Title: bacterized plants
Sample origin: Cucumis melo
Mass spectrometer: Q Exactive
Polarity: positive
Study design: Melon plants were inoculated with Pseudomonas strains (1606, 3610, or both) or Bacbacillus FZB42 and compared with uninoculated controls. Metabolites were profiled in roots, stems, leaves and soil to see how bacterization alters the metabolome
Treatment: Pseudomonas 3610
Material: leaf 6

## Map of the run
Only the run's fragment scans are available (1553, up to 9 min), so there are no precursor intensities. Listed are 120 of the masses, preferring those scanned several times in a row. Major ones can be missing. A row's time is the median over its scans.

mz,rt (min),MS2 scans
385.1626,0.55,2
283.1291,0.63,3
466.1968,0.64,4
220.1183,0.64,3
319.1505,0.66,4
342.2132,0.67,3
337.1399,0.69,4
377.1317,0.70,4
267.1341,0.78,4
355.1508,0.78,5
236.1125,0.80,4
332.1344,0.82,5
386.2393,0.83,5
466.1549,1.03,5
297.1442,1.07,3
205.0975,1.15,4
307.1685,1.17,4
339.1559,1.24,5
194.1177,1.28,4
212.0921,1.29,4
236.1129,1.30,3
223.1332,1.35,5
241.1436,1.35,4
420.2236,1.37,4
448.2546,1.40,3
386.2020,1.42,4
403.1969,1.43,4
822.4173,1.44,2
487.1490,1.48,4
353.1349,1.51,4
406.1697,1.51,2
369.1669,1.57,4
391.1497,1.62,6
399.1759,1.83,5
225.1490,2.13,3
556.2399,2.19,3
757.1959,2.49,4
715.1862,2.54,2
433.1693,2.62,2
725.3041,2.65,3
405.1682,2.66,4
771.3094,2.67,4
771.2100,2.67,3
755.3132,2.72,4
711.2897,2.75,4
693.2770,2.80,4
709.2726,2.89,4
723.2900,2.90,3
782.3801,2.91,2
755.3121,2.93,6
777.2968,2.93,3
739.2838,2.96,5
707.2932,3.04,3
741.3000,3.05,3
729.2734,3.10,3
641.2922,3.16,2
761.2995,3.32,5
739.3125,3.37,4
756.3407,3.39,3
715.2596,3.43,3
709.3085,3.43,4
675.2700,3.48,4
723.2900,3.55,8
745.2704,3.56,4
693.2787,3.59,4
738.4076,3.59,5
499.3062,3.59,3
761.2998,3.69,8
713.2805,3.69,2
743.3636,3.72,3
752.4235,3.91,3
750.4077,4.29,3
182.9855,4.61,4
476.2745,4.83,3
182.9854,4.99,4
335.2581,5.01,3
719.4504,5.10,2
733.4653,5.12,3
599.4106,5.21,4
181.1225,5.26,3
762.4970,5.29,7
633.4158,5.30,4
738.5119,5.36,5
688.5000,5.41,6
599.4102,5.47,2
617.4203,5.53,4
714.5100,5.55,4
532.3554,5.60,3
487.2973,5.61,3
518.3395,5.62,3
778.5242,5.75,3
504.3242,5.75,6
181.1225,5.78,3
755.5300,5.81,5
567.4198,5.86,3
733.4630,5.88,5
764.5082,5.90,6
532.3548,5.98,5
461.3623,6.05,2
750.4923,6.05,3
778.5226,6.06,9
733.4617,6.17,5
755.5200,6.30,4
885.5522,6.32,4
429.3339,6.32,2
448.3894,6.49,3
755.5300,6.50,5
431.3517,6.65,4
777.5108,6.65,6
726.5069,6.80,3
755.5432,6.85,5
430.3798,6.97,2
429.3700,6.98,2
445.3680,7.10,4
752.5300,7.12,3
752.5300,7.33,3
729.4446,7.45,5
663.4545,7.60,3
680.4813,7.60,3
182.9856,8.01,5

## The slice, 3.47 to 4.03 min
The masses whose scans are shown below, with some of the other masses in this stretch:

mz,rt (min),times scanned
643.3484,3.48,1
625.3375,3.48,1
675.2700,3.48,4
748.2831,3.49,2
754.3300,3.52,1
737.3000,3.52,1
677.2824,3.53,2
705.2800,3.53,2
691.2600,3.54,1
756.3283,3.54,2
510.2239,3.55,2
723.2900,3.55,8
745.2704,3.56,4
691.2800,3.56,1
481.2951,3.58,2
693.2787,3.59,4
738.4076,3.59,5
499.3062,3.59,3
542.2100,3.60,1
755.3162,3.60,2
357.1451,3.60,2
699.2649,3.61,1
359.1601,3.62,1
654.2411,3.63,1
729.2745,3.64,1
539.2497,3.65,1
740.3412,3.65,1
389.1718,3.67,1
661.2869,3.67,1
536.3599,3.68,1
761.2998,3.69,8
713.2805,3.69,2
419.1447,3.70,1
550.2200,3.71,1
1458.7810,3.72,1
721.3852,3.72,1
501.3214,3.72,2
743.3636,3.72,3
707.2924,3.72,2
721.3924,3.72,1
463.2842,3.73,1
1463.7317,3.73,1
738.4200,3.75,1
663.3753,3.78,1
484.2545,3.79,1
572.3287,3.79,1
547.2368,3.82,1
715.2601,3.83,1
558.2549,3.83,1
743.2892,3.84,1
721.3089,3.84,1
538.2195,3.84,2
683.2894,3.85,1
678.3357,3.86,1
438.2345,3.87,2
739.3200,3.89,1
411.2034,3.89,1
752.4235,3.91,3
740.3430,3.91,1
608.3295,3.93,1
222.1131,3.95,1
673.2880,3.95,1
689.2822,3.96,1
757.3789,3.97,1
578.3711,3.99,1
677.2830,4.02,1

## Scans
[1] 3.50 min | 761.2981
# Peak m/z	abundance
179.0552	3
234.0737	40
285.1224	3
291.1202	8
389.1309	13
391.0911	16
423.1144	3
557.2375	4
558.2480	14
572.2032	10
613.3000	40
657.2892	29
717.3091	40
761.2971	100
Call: Losses from the precursor: CO2 to 717.3091. C36H50NaO16+; most likely C36H50O16 as [M+Na]+. No structure assigned. This scan alone may not settle the call. Estimated probability 0.82.

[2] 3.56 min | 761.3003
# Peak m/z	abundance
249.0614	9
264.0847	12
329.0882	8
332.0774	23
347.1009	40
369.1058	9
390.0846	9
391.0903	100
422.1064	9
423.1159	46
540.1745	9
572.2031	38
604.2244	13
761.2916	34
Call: Best ion formula, uncertain: C36H50NaO16+. This scan alone may not settle the call.

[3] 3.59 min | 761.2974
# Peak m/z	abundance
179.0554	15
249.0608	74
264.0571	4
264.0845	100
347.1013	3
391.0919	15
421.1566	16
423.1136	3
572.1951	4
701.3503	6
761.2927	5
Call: Best ion formula, uncertain: C36H50NaO16+. This scan alone may not settle the call. Estimated probability 0.59.

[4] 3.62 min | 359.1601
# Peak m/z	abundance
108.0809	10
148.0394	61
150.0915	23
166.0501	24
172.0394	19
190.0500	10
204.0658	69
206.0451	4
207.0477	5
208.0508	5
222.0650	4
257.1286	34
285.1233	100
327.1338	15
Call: Fragments: 285.1233 C16H17N2O3+, 257.1286 C15H17N2O2+, 204.0658 C11H10NO3+, 148.0394 C8H6NO2+. C19H23N2O5+; most likely C19H22N2O5 as [M+H]+. No structure assigned. Estimated probability 0.93.

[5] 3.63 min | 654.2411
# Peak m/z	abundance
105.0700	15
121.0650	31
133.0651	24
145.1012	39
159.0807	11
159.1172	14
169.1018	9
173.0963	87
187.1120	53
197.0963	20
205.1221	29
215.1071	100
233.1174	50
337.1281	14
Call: Ranked ion formulas (unconfirmed): C30H40NO15+ 0.57. Top candidate: [M+NH4]+ of C30H36O15. If C30H40NO15+: assigned product ions: 233.1174 C14H17O3+, 215.1071 C14H15O2+, 187.1120 C13H15O+, 173.0963 C12H13O+, 145.1012 C11H13+, 121.0650 C8H9O+.

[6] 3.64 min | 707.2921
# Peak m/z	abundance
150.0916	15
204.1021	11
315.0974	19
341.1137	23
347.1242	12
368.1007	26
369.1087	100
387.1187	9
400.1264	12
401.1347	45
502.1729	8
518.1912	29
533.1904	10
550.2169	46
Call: Small ions: 150.0916 C9H12NO+.

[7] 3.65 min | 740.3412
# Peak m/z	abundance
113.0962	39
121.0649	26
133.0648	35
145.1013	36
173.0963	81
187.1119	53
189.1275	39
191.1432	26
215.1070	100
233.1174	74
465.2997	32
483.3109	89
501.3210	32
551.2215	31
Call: Small ions: 145.1013 C11H13+, 121.0649 C8H9O+, 113.0962 C7H13O+.

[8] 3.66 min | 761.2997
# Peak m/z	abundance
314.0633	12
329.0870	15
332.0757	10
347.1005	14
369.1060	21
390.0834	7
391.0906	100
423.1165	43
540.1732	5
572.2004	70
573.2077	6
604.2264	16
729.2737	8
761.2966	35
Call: Best ion formula, uncertain: C36H50NaO16+. This scan alone may not settle the call.

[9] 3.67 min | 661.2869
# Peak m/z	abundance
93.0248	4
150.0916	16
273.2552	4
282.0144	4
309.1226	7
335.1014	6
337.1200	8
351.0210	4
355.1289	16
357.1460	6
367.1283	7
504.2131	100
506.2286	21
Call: Small ions: 150.0916 C9H12NO+.

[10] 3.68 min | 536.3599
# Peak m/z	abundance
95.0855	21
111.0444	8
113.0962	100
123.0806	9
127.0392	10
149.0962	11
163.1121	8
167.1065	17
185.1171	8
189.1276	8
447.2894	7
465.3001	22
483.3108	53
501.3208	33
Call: Assigned product ions: 501.3208 C30H45O6+, 483.3108 C30H43O5+, 113.0962 C7H13O+. [M+NH4]+ of C30H46O7; best candidate, uncertain: Cucurbitacin R, CC(C)(O)CCC(=O)C(C)(O)C1C(O)CC2(C)C3CC=C4C(CC(O)C(=O)C4(C)C)C3(C)C(=O)CC12C. Estimated probability 0.55. Likely class: Steroids and steroid derivatives.
Candidates for C30H46O7 [M+NH4]+, with the chance of each:
  Cucurbitacin R, CC(C)(O)CCC(=O)C(C)(O)C1C(O)CC2(C)C3CC=C4C(CC(O)C(=O)C4(C)C)C3(C)C(=O)CC12C: 55%
  something else: 45%

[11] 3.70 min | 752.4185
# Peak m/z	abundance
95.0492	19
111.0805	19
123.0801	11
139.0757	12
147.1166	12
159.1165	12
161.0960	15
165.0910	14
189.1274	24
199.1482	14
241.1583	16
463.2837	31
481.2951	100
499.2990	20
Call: Assigned product ions: 481.2951 C30H41O5+, 189.1274 C13H17O+, 111.0805 C7H11O+, 95.0492 C6H7O+. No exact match. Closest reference: Cucurbitacin B 2-O-beta-D-glucoside, CC(=O)OC(C)(C)C=CC(=O)C(C)(O)C1C(O)CC2(C)C3CC=C4C(CC(OC5OC(CO)C(O)C(O)C5O)C(=O)C4(C)C)C3(C)C(=O)CC12C ([M+NH4]+ 738.4059), shifted by +14.0157 (+CH2). Formula C39H58O13, [M+NH4]+. The scaffold is a hypothesis.

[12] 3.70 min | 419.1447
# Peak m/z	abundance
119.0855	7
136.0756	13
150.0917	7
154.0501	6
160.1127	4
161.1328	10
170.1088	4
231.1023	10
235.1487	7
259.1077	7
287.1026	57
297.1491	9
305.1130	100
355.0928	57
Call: Losses from the precursor: C5H8O4 to 287.1026. C20H23N2O8+; most likely C20H22N2O8 as [M+H]+. No structure assigned. Estimated probability 0.72.

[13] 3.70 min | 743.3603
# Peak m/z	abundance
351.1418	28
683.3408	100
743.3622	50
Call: Losses from the precursor: C2H4O2 to 683.3408. [M+Na]+ of C38H56O13; probably Cucurbitacin B 2-O-beta-D-glucoside, CC(=O)OC(C)(C)C=CC(=O)C(C)(O)C1C(O)CC2(C)C3CC=C4C(CC(OC5OC(CO)C(O)C(O)C5O)C(=O)C4(C)C)C3(C)C(=O)CC12C or a near isomer. Estimated probability 0.87. Likely class: Steroids and steroid derivatives.
Candidates for C38H56O13 [M+Na]+, with the chance of each:
  Cucurbitacin B 2-O-beta-D-glucoside, CC(=O)OC(C)(C)C=CC(=O)C(C)(O)C1C(O)CC2(C)C3CC=C4C(CC(OC5OC(CO)C(O)C(O)C5O)C(=O)C4(C)C)C3(C)C(=O)CC12C: 49%
  CC(=O)OC(C)(C)C=CC(=O)C(C)(O)C1C(OC2OC(CO)C(O)C(O)C2O)CC2(C)C3CC=C4C(CC(O)C(=O)C4(C)C)C3(C)C(=O)CC12C: 5%
  CC(=O)OC(C)(C)C=CC(=O)C(C)(O)C1C(O)CC2(C)C3CC=C4C(CC5OC6OC(CO)C(O)C(O)C6OC5(O)C4(C)C)C3(C)C(=O)CC12C: 5%
  something else: 41%

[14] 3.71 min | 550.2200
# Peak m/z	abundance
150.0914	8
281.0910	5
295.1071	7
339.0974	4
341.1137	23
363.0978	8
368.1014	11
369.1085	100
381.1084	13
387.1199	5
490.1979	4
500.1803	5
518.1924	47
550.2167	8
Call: Losses from the precursor: CH4O to 518.1924. Assigned ions: 518.1924 C28H28N3O7+, 381.1084 C20H17N2O6+, 369.1085 C19H17N2O6+, 363.0978 C20H15N2O5+, 341.1137 C18H17N2O5+, 150.0914 C9H12NO+. Best ion formula, uncertain: C29H32N3O8+. Estimated probability 0.61.
Candidates for C29H31N3O8 [M+H]+, with the chance of each:
  COc1ccc(CCNC(=O)Cn2c(=O)n(-c3cc(OC)c(OC)c(OC)c3)c(=O)c3ccccc32)cc1OC: 20%
  something else: 80%

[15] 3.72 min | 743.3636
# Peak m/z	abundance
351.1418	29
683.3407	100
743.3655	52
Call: Losses from the precursor: C2H4O2 to 683.3407. [M+Na]+ of C38H56O13; probably Cucurbitacin B 2-O-beta-D-glucoside, CC(=O)OC(C)(C)C=CC(=O)C(C)(O)C1C(O)CC2(C)C3CC=C4C(CC(OC5OC(CO)C(O)C(O)C5O)C(=O)C4(C)C)C3(C)C(=O)CC12C or a near isomer. Estimated probability 0.78. Likely class: Steroids and steroid derivatives. This scan alone may not settle the call.
Candidates for C38H56O13 [M+Na]+, with the chance of each:
  Cucurbitacin B 2-O-beta-D-glucoside, CC(=O)OC(C)(C)C=CC(=O)C(C)(O)C1C(O)CC2(C)C3CC=C4C(CC(OC5OC(CO)C(O)C(O)C5O)C(=O)C4(C)C)C3(C)C(=O)CC12C: 39%
  CC(=O)OC(C)(C)C=CC(=O)C(C)(O)C1C(OC2OC(CO)C(O)C(O)C2O)CC2(C)C3CC=C4C(CC(O)C(=O)C4(C)C)C3(C)C(=O)CC12C: 4%
  CC(=O)OC(C)(C)C=CC(=O)C(C)(O)C1C(O)CC2(C)C3CC=C4C(CC5OC6OC(CO)C(O)C(O)C6OC5(O)C4(C)C)C3(C)C(=O)CC12C: 4%
  something else: 53%

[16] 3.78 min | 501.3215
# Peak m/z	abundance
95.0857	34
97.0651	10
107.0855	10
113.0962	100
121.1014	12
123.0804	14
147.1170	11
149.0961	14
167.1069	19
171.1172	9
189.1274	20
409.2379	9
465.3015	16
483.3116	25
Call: Elutes with scan 10, and the two masses fit one molecule, C30H46O7, as [M+NH4]+ there and [M+H-H2O]+ here. The ion is then C30H45O6+.

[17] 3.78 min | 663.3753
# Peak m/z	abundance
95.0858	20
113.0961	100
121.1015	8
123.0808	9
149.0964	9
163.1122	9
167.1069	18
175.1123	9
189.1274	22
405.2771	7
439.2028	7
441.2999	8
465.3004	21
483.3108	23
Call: Ion formula C36H55O11+; adduct and structure open. Estimated probability 0.99. Likely class: Steroids and steroid derivatives.

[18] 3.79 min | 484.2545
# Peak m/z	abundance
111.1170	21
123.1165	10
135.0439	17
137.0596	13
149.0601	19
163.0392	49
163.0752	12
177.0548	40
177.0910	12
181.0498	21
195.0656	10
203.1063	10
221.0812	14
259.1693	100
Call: Assigned ions: 259.1693 C17H23O2+, 177.0548 C10H9O3+, 163.0392 C9H7O3+, 111.1170 C8H15+. C24H38NO9+; most likely C24H34O9 as [M+NH4]+. No structure assigned. Estimated probability 0.98.

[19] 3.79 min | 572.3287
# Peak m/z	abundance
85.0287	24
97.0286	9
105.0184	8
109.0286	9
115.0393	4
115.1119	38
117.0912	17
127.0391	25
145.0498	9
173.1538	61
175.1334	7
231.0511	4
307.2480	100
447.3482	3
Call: Peaks explained: 307.2480 C16H35O5+, 173.1538 C10H21O2+, 127.0391 C6H7O3+, 117.0912 C6H13O2+, 115.1119 C7H15O+, 85.0287 C4H5O2+. C25H50NO13+; most likely C25H46O13 as [M+NH4]+. No structure assigned. Estimated probability 0.95.

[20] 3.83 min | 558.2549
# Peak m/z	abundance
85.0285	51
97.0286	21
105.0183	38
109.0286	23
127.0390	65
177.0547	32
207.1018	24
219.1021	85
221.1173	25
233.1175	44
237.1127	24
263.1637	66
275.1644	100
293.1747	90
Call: Fragments: 293.1747 C17H25O4+, 275.1644 C17H23O3+, 219.1021 C13H15O3+. C26H40NO12+; most likely C26H36O12 as [M+NH4]+. No structure assigned. Estimated probability 0.98.

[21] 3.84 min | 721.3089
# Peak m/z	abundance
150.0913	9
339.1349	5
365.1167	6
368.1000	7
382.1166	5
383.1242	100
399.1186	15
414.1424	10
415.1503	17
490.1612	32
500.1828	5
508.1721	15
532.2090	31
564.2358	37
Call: Small ions: 150.0913 C9H12NO+. Ranked ion formulas (unconfirmed): C38H49N4O6S2+ 0.35.

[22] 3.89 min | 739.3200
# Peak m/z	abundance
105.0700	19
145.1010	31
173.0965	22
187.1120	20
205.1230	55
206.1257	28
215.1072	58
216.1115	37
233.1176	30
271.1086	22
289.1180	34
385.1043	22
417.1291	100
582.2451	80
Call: Small ions: 145.1010 C11H13+, 105.0700 C8H9+.

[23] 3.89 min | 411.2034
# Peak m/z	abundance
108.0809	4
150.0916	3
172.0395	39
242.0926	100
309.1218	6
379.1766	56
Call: Losses from the precursor: CH4O to 379.1766. Assigned ions: 379.1766 C21H23N4O3+, 242.0926 C13H12N3O2+, 172.0395 C10H6NO2+. Best ion formula, uncertain: C22H27N4O4+. Estimated probability 0.75.

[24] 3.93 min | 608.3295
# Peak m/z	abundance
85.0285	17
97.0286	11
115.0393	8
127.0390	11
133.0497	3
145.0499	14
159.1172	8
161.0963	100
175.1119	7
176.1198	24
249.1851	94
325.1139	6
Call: Small ions: 145.0499 C6H9O4+, 127.0390 C6H7O3+, 115.0393 C5H7O3+, 97.0286 C5H5O2+, 85.0285 C4H5O2+. Ranked ion formulas (unconfirmed): C28H50NO13+ 0.43.

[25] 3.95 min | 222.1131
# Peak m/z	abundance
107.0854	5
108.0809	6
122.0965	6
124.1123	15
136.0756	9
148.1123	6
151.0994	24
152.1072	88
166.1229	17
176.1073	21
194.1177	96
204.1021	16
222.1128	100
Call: C12H16NO3+; most likely C12H15NO3 as [M+H]+. No structure assigned. Estimated probability 0.91.

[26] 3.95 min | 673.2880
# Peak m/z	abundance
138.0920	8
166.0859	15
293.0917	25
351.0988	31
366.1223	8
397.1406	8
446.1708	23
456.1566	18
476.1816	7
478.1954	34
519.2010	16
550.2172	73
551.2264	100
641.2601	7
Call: Assigned product ions: 550.2172 C29H32N3O8+, 351.0988 C19H15N2O5+, 293.0917 C17H13N2O3+. C36H41N4O9+; most likely C36H40N4O9 as [M+H]+. No structure assigned. Estimated probability 0.89. Likely class: Tetrapyrroles and derivatives.

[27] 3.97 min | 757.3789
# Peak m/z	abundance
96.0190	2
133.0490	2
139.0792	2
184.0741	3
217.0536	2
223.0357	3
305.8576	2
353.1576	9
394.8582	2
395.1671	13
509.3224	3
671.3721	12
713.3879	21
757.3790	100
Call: This mass peaks at the same time as that of scan 11, and together they fit one molecule, C39H58O13, as [M+NH4]+ there and [M+Na]+ here. The ion is then C39H58NaO13+.

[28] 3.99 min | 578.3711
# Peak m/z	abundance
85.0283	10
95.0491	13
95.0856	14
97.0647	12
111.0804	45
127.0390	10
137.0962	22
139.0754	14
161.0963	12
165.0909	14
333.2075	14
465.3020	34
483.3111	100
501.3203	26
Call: Fragment formulas: 483.3111 C30H43O5+, 465.3020 C30H41O4+, 111.0804 C7H11O+. C32H48O8, [M+NH4]+: Cucurbitacin q1 or an isomer (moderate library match). CC(=O)OC(C)(C)C=CC(=O)C(C)(O)C1C(O)CC2(C)C3CC=C4C(CC(O)C(O)C4(C)C)C3(C)C(=O)CC12C. Compound class: Steroids and steroid derivatives.

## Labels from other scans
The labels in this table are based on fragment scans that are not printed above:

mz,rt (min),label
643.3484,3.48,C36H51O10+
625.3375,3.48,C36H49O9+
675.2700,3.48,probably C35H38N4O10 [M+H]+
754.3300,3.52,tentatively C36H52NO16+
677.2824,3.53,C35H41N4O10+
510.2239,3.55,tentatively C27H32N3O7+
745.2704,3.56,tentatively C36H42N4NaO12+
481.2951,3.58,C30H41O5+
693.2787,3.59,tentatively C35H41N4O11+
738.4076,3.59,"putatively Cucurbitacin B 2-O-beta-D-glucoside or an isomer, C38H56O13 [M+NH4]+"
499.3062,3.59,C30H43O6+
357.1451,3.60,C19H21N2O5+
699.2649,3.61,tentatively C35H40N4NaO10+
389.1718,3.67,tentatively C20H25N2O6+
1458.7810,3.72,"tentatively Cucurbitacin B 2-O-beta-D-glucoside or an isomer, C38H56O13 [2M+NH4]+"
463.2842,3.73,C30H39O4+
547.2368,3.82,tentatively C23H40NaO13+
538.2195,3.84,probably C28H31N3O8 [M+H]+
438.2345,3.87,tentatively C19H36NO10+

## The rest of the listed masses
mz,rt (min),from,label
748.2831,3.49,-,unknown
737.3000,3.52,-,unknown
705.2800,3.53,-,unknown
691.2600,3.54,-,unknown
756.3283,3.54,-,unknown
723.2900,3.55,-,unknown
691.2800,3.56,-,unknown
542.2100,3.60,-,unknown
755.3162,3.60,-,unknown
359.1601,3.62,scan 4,probably C19H22N2O5 [M+H]+
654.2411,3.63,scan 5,unknown
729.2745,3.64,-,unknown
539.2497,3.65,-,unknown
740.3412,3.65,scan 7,unknown
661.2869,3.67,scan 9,unknown
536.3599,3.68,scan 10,"tentatively Cucurbitacin R, C30H46O7 [M+NH4]+"
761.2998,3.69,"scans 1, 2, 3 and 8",probably C36H50O16 [M+Na]+
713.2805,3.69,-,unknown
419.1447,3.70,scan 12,probably C20H22N2O8 [M+H]+
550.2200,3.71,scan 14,tentatively C29H32N3O8+
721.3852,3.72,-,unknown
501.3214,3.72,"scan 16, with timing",probably [M+H-H2O]+ of the molecule that gives 536.3599 (tentatively Cucurbitacin R)
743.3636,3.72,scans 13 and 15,"likely Cucurbitacin B 2-O-beta-D-glucoside or an isomer, C38H56O13 [M+Na]+"
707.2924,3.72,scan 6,unknown
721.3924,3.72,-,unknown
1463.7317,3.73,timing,probably [2M+Na]+ of the molecule that gives 1458.7810 (tentatively Cucurbitacin B 2-O-beta-D-glucoside or an isomer)
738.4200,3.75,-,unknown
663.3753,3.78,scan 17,C36H55O11+
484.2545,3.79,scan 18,probably C24H34O9 [M+NH4]+
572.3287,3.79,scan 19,probably C25H46O13 [M+NH4]+
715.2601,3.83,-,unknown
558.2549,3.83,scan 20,probably C26H36O12 [M+NH4]+
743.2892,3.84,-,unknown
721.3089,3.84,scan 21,unknown
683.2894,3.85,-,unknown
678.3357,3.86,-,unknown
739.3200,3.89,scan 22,unknown
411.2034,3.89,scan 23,tentatively C22H27N4O4+
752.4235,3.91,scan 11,probably C39H58O13 [M+NH4]+
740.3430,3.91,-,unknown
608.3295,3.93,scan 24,unknown
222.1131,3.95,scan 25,probably C12H15NO3 [M+H]+
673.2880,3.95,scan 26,probably C36H40N4O9 [M+H]+
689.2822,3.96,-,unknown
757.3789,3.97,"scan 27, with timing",probably [M+Na]+ of the molecule that gives 752.4235 (C39H58O13)
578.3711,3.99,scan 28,"tentatively Cucurbitacin q1 or an isomer, C32H48O8 [M+NH4]+"
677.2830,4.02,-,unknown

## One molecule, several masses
- At 3.68 min, 2 masses probably come from one molecule, tentatively Cucurbitacin R (C30H46O7): 536.3599 [M+NH4]+ and 501.3214 [M+H-H2O]+.
- At 3.72 min, 2 masses probably come from one molecule, tentatively Cucurbitacin B 2-O-beta-D-glucoside or an isomer (C38H56O13): 1458.7810 [2M+NH4]+ and 1463.7317 [2M+Na]+.
- At 3.91 min, 2 masses probably come from one molecule, C39H58O13: 752.4235 [M+NH4]+ and 757.3789 [M+Na]+.